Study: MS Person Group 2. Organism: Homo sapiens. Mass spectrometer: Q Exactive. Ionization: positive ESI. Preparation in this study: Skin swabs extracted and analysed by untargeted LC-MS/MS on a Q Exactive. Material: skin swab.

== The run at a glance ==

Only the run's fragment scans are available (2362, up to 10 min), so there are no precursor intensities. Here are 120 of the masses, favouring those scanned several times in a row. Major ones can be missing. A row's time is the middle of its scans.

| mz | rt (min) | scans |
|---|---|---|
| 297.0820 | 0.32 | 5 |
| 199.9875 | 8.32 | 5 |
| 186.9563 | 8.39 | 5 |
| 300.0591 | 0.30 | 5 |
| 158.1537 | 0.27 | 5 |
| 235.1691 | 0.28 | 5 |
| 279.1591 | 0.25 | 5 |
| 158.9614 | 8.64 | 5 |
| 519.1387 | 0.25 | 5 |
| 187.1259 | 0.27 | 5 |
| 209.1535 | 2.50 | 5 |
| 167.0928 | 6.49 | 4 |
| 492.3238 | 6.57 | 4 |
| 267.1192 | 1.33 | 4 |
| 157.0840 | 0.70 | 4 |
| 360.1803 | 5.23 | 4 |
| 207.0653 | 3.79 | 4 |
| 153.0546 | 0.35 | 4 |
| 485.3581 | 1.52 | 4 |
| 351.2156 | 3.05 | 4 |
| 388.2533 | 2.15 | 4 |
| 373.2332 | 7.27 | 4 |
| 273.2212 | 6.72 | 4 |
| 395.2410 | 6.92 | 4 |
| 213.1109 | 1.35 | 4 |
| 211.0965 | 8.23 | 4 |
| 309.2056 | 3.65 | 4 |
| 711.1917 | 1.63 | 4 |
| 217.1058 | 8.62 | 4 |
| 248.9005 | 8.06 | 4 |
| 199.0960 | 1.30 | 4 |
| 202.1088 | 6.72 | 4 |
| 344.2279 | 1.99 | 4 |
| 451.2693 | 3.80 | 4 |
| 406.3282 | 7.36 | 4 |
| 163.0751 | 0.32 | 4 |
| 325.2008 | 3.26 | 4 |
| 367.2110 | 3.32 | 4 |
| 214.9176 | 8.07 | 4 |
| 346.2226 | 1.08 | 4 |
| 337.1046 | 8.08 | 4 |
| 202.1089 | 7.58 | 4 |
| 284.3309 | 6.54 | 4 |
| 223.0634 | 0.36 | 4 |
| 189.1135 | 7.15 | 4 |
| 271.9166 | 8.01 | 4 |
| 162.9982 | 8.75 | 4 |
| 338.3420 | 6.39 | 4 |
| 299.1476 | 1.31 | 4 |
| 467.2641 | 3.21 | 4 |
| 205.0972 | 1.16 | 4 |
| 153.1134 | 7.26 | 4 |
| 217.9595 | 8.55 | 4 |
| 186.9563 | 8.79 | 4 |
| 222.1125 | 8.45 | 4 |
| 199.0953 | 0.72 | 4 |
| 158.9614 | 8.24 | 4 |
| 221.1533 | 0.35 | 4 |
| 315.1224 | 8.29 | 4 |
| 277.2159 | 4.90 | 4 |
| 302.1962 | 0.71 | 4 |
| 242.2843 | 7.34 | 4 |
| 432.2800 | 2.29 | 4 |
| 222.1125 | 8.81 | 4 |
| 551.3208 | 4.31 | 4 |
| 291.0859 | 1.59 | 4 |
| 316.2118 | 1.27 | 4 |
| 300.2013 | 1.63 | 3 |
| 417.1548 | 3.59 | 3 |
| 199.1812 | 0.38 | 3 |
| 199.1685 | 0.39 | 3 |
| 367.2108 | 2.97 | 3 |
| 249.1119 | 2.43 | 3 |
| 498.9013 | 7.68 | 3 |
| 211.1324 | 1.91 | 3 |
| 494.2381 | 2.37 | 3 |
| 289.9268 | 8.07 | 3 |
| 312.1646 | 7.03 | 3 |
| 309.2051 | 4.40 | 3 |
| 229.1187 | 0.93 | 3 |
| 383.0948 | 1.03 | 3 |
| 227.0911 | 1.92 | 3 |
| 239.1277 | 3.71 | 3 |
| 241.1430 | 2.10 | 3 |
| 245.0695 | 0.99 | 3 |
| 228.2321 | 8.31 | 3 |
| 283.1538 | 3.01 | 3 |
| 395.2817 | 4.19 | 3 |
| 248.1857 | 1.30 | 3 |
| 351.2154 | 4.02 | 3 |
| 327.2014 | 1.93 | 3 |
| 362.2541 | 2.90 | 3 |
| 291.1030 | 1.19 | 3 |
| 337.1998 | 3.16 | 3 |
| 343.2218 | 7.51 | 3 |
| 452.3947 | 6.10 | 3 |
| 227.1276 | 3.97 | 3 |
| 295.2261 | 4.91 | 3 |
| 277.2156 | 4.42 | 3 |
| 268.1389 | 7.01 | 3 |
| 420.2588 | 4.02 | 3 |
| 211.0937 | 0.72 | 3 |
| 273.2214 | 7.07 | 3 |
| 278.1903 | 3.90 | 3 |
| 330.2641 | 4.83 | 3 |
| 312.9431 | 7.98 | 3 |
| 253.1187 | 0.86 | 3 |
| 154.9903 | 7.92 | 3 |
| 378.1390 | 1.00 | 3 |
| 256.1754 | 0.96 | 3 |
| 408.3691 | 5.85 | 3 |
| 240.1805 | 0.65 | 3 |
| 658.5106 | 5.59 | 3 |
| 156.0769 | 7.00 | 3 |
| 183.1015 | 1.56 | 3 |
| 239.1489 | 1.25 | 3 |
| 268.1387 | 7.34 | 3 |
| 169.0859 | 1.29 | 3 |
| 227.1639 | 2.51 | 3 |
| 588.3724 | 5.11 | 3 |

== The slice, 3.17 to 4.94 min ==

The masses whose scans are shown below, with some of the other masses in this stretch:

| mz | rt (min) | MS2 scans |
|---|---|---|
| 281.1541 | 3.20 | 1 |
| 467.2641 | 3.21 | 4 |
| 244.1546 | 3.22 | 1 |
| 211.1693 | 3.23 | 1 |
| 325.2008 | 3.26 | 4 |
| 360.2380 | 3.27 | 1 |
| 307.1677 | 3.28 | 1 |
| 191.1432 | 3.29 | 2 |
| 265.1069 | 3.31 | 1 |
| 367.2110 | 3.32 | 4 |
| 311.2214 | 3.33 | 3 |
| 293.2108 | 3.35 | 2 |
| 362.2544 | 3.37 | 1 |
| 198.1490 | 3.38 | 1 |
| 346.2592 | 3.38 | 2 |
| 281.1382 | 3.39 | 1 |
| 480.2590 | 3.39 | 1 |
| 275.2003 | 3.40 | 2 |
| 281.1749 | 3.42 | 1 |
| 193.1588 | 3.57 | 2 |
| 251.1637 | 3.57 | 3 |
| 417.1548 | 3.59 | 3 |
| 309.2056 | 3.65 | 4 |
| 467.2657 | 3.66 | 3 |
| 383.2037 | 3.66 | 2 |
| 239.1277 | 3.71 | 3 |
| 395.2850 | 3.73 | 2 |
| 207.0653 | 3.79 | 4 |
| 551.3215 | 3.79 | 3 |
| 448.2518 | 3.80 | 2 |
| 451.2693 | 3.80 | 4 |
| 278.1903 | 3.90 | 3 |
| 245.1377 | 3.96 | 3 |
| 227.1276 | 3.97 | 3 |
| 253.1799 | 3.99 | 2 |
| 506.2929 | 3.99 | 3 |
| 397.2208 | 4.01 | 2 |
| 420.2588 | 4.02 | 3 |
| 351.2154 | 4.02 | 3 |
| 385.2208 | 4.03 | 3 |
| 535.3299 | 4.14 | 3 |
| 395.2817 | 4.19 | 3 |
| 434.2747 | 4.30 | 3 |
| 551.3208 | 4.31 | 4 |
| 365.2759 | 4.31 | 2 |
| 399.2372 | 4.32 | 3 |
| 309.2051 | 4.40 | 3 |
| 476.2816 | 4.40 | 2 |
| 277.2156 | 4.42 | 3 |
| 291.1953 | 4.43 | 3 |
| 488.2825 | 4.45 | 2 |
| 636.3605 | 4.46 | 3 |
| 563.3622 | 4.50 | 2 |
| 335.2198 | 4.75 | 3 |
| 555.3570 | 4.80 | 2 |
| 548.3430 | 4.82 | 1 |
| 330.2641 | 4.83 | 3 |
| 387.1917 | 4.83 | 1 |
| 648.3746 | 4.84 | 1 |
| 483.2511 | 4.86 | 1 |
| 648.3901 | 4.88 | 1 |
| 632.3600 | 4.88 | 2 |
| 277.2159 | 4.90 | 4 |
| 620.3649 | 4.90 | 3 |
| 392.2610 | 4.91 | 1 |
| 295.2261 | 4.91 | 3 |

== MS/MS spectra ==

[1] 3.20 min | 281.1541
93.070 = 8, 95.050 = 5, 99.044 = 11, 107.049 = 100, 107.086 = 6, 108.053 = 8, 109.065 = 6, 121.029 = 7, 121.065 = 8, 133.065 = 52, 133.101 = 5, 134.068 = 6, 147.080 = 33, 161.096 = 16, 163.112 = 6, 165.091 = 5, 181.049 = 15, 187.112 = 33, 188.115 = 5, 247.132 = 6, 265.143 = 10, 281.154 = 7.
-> Composition C19H21O2+; not identified further. Estimated probability 0.98.

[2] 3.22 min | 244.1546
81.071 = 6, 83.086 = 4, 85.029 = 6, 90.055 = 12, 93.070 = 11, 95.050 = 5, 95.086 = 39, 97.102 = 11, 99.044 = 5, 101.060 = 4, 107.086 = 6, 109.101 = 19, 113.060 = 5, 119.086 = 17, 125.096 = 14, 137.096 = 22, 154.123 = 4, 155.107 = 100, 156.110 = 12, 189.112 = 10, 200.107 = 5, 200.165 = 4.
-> Composition C12H22NO4+; not identified further. Estimated probability 1.00.

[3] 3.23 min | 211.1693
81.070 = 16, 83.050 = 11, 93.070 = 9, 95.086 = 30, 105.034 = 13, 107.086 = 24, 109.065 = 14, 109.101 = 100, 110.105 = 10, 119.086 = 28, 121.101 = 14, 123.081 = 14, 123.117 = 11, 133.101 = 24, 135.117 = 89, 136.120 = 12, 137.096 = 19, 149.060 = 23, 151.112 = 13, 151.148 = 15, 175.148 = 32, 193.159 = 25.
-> Composition C13H23O2+; not identified further. Estimated probability 1.00.

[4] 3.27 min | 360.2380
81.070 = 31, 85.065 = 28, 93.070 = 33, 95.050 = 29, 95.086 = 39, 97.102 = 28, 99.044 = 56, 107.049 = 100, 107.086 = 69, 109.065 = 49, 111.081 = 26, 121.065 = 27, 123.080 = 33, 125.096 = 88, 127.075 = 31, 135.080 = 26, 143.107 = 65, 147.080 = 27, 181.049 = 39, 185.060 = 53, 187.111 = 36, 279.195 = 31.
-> Likely formula C18H30O6 ([M+NH4]+, ion C18H34NO6+). Estimated probability 0.93.

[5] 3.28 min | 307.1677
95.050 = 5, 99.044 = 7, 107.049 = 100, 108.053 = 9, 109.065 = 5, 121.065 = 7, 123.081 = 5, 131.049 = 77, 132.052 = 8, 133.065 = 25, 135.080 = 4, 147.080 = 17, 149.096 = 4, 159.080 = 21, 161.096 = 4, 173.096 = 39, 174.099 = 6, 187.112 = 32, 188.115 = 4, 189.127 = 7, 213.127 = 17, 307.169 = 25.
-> Composition C21H23O2+; not identified further. Estimated probability 0.98.

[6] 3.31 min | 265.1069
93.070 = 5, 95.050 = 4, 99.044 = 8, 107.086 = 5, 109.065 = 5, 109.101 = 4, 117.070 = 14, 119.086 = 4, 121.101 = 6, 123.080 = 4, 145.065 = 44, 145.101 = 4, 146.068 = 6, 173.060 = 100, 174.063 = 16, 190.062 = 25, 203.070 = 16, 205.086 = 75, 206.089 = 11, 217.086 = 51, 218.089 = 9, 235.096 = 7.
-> Composition C14H17O5+; not identified further. Estimated probability 1.00.

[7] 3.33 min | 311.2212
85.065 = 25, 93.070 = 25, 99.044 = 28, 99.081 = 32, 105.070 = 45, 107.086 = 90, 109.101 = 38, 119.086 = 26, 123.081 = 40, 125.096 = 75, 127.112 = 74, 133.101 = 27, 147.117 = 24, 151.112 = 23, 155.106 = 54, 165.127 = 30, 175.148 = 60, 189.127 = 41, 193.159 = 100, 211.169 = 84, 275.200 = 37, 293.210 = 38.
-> Composition C18H31O4+; not identified further. Estimated probability 1.00.

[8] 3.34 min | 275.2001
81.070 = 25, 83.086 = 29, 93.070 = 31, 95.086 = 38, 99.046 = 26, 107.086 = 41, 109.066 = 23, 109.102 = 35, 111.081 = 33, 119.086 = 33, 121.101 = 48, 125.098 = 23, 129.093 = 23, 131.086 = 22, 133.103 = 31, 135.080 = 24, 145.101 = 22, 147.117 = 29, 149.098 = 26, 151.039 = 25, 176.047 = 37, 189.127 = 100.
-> Composition C18H27O2+; not identified further. Estimated probability 1.00.

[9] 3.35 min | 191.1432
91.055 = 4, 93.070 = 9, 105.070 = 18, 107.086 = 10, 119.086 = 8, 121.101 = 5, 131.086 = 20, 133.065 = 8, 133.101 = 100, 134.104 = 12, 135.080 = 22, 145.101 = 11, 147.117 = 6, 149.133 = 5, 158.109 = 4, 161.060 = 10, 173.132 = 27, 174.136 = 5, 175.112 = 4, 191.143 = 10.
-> Composition C13H19O+; not identified further. Estimated probability 1.00.

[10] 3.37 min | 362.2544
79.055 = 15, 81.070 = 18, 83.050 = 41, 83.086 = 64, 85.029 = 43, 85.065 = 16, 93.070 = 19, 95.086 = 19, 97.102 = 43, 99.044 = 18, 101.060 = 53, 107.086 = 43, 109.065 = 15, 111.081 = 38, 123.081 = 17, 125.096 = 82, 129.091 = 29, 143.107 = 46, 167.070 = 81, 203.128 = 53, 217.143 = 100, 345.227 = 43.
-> Likely formula C18H32O6 ([M+NH4]+, ion C18H36NO6+). Estimated probability 0.93.

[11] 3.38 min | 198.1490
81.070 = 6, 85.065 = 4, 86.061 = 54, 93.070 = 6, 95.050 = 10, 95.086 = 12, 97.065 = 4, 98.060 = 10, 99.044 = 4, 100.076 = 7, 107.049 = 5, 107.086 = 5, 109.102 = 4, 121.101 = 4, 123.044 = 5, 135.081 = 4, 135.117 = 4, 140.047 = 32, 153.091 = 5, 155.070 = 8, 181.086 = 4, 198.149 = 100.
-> Composition C11H20NO2+; not identified further. Estimated probability 0.99.

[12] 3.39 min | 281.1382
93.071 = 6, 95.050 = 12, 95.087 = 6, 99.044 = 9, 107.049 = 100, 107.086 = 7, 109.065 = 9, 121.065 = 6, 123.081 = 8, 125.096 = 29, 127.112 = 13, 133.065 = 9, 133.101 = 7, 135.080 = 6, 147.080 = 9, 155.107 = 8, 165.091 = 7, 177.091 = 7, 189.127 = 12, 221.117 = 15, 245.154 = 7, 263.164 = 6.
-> Likely formula C15H20O5 ([M+H]+, ion C15H21O5+). Estimated probability 0.85.

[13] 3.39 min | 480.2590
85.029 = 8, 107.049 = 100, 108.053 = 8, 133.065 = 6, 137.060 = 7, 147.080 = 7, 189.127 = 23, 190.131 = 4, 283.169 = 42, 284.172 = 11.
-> [M+NH4]+ of C25H34O8. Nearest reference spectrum 2-[1,7-bis(4-hydroxyphenyl)heptan-3-yloxy]-6-(hydroxymethyl)oxane-3,4,5-triol, OCC1OC(OC(CCCCc2ccc(O)cc2)CCc2ccc(O)cc2)C(O)C(O)C1O; the fit is partial, so an isomer is as likely. Belongs to Phenylpropanoids and polyketides / Diarylheptanoids.

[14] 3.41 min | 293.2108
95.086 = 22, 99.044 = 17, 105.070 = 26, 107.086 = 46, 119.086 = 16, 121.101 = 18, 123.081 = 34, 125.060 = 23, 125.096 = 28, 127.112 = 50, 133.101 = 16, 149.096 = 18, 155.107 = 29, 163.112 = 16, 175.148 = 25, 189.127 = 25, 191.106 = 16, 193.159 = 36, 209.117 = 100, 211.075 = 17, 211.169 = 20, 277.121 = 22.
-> Composition C18H29O3+; not identified further. Estimated probability 0.99.

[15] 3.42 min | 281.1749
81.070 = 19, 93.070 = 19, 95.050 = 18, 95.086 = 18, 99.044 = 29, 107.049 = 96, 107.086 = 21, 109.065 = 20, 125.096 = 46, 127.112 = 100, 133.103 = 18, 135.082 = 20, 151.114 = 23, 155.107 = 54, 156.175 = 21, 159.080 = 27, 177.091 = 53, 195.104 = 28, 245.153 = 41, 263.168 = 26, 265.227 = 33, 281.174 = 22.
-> Likely formula C16H24O4 ([M+H]+, ion C16H25O4+). Estimated probability 0.94.

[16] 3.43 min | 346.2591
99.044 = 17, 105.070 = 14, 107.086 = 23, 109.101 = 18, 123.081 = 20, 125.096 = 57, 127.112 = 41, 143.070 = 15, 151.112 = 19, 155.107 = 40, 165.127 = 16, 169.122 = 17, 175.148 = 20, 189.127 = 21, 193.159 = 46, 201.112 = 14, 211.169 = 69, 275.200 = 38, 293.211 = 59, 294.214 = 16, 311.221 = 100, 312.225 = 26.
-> Likely formula C18H32O5 ([M+NH4]+, ion C18H36NO5+). Estimated probability 0.94.

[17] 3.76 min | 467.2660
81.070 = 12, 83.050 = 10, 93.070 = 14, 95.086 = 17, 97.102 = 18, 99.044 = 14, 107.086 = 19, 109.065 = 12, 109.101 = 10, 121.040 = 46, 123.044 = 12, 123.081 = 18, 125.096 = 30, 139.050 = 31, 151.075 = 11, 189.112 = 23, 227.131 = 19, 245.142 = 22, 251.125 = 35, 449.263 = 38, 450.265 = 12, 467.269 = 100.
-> Low-mass fragments fit 139.050 C6H7N2O2+, 107.086 C8H11+, 97.102 C7H13+, 95.086 C7H11+, 93.070 C7H9+.

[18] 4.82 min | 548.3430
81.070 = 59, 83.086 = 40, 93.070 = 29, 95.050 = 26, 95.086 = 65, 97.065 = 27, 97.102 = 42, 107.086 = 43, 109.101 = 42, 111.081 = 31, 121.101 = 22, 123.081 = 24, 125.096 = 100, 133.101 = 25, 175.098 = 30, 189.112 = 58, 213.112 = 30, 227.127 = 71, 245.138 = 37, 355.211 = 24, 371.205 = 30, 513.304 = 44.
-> Tentative formulas, best first: C27H50NO10+, score 0.75. Low-mass fragments fit 109.101 C8H13+, 107.086 C8H11+, 97.102 C7H13+, 95.086 C7H11+, 81.070 C6H9+.

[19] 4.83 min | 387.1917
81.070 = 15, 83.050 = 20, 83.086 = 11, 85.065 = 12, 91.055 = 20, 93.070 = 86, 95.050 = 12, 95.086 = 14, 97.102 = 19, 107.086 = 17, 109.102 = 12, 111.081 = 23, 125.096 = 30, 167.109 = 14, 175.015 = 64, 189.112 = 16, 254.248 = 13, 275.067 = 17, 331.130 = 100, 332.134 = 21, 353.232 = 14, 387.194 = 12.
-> Ion formula probably C21H27N2O5+. Estimated probability 0.59.

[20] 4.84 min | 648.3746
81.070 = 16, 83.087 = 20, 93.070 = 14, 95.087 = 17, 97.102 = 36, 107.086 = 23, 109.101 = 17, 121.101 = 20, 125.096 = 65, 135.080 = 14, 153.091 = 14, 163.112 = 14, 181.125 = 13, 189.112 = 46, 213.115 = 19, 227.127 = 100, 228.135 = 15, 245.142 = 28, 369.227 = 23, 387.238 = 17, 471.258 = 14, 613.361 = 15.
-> Tentative formulas, best first: C35H54NO10+, score 0.60. Low-mass fragments fit 121.101 C9H13+, 109.101 C8H13+, 107.086 C8H11+, 97.102 C7H13+, 81.070 C6H9+.

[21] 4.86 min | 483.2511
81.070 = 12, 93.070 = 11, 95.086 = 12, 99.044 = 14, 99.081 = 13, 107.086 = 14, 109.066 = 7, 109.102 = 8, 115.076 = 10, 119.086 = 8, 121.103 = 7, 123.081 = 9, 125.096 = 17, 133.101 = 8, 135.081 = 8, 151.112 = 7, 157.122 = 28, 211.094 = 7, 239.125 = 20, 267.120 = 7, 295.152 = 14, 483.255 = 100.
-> Low-mass fragments fit 157.122 C9H17O2+, 107.086 C8H11+, 99.081 C6H11O+, 99.044 C5H7O2+, 81.070 C6H9+.

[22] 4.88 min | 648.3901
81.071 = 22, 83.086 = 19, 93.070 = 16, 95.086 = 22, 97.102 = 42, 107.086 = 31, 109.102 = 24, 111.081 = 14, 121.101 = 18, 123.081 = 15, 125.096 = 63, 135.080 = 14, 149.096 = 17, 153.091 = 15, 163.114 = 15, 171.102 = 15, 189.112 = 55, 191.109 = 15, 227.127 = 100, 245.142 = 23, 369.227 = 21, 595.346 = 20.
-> Tentative formulas, best first: C39H54NO7+, score 0.57. Low-mass fragments fit 109.102 C8H13+, 107.086 C8H11+, 97.102 C7H13+, 95.086 C7H11+, 81.071 C6H9+.

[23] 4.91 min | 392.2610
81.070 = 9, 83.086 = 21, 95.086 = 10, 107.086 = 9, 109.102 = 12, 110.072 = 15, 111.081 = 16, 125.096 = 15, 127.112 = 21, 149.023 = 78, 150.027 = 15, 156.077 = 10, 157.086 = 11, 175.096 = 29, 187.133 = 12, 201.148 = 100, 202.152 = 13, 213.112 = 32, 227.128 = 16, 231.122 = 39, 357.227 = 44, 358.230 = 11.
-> Low-mass fragments fit 127.112 C8H15O+, 111.081 C7H11O+, 110.072 C5H8N3+, 109.102 C8H13+, 83.086 C6H11+.

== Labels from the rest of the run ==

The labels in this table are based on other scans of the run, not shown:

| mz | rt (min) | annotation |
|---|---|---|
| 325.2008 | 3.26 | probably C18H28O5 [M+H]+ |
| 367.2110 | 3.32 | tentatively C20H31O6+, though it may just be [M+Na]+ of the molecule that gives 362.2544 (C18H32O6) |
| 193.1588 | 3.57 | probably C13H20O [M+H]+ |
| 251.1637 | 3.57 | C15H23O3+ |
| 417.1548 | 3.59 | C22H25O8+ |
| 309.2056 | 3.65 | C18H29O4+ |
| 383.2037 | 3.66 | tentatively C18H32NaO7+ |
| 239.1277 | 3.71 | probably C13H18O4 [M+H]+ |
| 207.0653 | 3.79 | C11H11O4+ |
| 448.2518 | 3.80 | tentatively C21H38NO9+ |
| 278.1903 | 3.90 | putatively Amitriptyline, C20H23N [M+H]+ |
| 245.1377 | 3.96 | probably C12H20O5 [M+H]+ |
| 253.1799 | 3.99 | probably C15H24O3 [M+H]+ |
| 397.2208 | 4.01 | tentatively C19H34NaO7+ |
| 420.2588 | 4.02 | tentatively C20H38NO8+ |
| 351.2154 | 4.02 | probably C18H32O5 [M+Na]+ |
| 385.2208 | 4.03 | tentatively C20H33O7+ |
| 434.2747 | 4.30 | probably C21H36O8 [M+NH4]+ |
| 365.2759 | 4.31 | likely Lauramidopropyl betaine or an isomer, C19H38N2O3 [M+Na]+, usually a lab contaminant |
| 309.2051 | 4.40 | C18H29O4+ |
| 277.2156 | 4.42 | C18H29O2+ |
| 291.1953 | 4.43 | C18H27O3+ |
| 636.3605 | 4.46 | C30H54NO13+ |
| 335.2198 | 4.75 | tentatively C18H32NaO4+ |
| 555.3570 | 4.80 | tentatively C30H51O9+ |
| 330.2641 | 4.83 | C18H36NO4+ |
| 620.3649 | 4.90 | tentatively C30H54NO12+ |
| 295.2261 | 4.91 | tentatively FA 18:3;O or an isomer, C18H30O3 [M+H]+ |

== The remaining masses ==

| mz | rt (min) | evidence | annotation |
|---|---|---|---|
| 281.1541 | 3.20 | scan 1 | C19H21O2+ |
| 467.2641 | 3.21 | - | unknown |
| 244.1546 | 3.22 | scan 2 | C12H22NO4+ |
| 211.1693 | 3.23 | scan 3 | C13H23O2+ |
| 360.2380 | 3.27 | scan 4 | probably C18H30O6 [M+NH4]+ |
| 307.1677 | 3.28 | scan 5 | C21H23O2+ |
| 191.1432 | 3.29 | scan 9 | C13H19O+ |
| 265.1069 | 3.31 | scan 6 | C14H17O5+ |
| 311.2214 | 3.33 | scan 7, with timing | probably [M+H-H2O]+ of the molecule that gives 346.2592 (C18H32O5) |
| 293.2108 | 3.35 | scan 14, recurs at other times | C18H29O3+ (perhaps background, or a peak's tail) |
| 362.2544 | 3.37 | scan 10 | probably C18H32O6 [M+NH4]+ |
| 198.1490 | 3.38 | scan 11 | C11H20NO2+ |
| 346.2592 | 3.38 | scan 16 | probably C18H32O5 [M+NH4]+ |
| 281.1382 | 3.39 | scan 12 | probably C15H20O5 [M+H]+ |
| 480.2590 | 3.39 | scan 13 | tentatively 2-[1,7-bis(4-hydroxyphenyl)heptan-3-yloxy]-6-(hydroxymethyl)oxane-3,4,5-triol or an isomer, C25H34O8 [M+NH4]+ |
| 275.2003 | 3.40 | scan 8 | C18H27O2+ |
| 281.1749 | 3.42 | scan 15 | probably C16H24O4 [M+H]+ |
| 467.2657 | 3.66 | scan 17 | unknown |
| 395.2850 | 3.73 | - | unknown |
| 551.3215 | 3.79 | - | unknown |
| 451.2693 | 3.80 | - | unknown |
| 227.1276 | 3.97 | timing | probably [M+H-H2O]+ of the molecule that gives 245.1377 (C12H20O5) |
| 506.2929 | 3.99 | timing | probably [2M+NH4]+ of the molecule that gives 245.1377 (C12H20O5) |
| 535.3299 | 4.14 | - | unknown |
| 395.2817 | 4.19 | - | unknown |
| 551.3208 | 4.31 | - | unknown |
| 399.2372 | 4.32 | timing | probably [M+H-H2O]+ of the molecule that gives 434.2747 (C21H36O8) |
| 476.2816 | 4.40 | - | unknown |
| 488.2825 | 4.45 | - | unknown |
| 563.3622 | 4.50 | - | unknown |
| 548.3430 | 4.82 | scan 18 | unknown |
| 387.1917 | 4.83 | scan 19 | tentatively C21H27N2O5+ |
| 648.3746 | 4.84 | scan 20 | unknown |
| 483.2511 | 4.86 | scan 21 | unknown |
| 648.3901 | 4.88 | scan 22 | unknown |
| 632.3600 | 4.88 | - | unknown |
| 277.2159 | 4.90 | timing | probably [M+H-H2O]+ of the molecule that gives 295.2261 (tentatively FA 18:3;O or an isomer) |
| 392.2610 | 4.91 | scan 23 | unknown |

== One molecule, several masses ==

- At 3.38 min, 2 masses probably come from one molecule, C18H32O5: 346.2592 [M+NH4]+ and 311.2214 [M+H-H2O]+.
- At 3.96 min, 3 masses probably come from one molecule, C12H20O5: 245.1377 [M+H]+, 227.1276 [M+H-H2O]+ and 506.2929 [2M+NH4]+.
- At 4.30 min, 2 masses probably come from one molecule, C21H36O8: 434.2747 [M+NH4]+ and 399.2372 [M+H-H2O]+.
- At 4.91 min, 2 masses probably come from one molecule, tentatively FA 18:3;O or an isomer (C18H30O3): 295.2261 [M+H]+ and 277.2159 [M+H-H2O]+.